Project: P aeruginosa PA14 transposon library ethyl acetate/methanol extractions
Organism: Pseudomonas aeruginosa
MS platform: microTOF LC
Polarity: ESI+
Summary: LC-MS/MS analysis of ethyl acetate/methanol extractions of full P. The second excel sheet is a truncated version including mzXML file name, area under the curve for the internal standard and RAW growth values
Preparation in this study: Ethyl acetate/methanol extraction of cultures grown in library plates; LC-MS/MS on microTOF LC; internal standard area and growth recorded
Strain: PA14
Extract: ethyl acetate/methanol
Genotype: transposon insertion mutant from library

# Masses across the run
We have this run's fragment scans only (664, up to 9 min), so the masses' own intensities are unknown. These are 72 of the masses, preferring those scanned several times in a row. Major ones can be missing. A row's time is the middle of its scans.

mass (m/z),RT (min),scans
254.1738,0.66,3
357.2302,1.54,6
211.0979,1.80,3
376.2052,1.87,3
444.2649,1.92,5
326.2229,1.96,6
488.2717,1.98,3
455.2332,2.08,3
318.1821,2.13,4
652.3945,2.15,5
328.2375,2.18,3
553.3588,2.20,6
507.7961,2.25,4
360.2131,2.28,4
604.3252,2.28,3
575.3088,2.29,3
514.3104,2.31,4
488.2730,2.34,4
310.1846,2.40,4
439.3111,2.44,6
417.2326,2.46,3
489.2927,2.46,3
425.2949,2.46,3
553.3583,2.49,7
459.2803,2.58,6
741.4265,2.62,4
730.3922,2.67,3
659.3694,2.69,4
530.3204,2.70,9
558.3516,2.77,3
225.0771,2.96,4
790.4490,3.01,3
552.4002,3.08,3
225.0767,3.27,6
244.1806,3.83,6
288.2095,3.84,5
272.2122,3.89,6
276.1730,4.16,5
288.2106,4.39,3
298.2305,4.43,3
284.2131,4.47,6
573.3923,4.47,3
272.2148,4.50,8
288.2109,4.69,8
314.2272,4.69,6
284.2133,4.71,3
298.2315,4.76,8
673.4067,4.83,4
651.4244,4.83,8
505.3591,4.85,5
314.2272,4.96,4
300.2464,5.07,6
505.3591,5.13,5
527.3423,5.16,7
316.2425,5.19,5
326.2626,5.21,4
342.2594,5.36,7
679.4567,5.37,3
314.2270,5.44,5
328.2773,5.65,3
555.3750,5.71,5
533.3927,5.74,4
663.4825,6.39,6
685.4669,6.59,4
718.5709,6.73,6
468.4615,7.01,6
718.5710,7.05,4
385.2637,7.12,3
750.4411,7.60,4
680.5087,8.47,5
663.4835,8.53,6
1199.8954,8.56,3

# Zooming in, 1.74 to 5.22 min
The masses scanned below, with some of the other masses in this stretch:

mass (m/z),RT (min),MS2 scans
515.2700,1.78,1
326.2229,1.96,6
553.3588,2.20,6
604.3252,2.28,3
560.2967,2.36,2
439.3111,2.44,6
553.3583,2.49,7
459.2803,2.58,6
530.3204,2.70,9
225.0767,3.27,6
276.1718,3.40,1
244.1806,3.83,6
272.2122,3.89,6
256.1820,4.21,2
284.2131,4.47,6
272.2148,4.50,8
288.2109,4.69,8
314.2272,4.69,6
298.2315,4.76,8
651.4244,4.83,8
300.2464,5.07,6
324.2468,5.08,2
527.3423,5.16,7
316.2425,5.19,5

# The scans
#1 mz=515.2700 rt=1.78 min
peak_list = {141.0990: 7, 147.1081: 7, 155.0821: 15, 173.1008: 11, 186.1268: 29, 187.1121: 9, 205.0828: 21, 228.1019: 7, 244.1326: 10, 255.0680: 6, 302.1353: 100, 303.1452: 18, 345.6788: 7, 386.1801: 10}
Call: C27H39N4O4S+; most likely C27H38N4O4S as [M+H]+. No structure assigned.
Chance of each structure for C27H38N4O4S [M+H]+:
  Cc1ncsc1-c1ccc(CNC(=O)C2CCCN2C(=O)C(NC(=O)OC(C)(C)C)C(C)(C)C)cc1, p=0.38
  other, p=0.62
Peaks:
  155.0821 C7H11N2O2+
  173.1008 C9H17OS+
  186.1268 C13H16N+
  187.1121 C13H15O+
  244.1326 C15H18NO2+
  386.1801 C22H28NO3S+

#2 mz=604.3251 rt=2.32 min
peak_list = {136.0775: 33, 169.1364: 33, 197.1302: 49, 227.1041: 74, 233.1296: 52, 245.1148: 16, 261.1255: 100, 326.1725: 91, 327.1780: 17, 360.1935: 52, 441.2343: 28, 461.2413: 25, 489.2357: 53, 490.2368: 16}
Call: [M+H]+ of C29H42N6O8; a weak lead is CC(C)C(N)C(=O)N1CCCC1C(=O)NC(Cc1ccc(O)cc1)C(=O)N1CCCC1C(=O)NC(CCC(N)=O)C(=O)O or something close to it. The selected precursor is its M+1 isotope peak.

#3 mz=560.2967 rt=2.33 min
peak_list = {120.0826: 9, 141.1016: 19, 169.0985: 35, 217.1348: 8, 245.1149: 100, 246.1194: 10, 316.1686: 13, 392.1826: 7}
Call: C24H42N5O10+; most likely C24H41N5O10 as [M+H]+. No structure assigned. A better scan would help confirm this.
Chance of each structure for C24H41N5O10 [M+H]+:
  CCC(C)C(NC(=O)C(CCC(=O)O)NC(=O)C(N)C(C)O)C(=O)N1CCCC1C(=O)NC(C(=O)O)C(C)O (in silico), p=0.10
  CC(C)CC(NC(=O)C(CCC(=O)O)NC(=O)C(N)C(C)O)C(=O)N1CCCC1C(=O)NC(C(=O)O)C(C)O (in silico), p=0.06
  other, p=0.84
Peaks:
  120.0826 C8H10N+
  141.1016 C7H13N2O+
  169.0985 C8H13N2O2+
  217.1348 C13H17N2O+
  316.1686 C10H26N3O8+

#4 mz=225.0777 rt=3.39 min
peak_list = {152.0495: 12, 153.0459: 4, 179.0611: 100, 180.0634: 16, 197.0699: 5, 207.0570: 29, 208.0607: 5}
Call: Ion formula probably C12H9N4O+.

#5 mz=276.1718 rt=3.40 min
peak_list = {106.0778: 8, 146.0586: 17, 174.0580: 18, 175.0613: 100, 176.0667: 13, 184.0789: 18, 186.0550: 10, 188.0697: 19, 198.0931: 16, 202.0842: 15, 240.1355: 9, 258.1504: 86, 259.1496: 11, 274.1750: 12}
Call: Ion formula probably C15H22N3O2+. The call may need more than this one scan.

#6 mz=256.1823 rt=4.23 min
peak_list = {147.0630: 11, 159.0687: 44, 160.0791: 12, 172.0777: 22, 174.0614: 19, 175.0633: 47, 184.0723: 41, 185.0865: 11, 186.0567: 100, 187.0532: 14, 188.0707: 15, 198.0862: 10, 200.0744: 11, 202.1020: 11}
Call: Probably not a sample metabolite as such: calcium adduct ion, CaC12H28N2O+.

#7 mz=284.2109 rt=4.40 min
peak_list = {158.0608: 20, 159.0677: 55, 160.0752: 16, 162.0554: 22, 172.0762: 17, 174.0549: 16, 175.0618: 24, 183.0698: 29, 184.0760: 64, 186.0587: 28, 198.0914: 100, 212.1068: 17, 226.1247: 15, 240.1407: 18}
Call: Probably not a sample metabolite as such: calcium adduct ion, CaC14H32N2O+.

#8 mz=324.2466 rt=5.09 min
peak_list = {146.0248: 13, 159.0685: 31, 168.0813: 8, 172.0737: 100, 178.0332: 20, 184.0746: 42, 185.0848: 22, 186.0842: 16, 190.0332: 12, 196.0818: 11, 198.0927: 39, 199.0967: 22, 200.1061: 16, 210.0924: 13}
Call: Probably not a sample metabolite as such: calcium adduct ion, CaC17H36N2O+.

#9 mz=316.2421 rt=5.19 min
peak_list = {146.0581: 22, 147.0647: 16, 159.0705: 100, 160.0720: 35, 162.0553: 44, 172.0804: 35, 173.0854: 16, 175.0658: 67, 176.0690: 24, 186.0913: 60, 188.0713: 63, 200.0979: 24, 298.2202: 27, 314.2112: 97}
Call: Probably not a sample metabolite as such: magnesium adduct ion, MgC16H33N2ONa+.

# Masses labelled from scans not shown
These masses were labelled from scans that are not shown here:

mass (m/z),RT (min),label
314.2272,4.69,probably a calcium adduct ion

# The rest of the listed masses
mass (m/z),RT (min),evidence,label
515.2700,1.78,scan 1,probably C27H38N4O4S [M+H]+
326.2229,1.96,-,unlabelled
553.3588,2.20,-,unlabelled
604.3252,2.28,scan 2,perhaps an isotope peak of C29H43N6O8+
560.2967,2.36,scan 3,probably C24H41N5O10 [M+H]+
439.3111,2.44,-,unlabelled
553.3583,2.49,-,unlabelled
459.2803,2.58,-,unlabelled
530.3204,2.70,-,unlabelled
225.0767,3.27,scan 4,tentatively C12H9N4O+
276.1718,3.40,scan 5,tentatively C15H22N3O2+
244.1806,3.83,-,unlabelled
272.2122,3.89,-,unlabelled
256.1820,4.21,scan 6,probably a calcium adduct ion
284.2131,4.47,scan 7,probably a calcium adduct ion
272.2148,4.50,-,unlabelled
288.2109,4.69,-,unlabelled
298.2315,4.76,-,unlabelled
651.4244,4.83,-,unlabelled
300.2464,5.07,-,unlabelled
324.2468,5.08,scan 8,probably a calcium adduct ion
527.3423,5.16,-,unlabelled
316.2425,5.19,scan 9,probably a magnesium adduct ion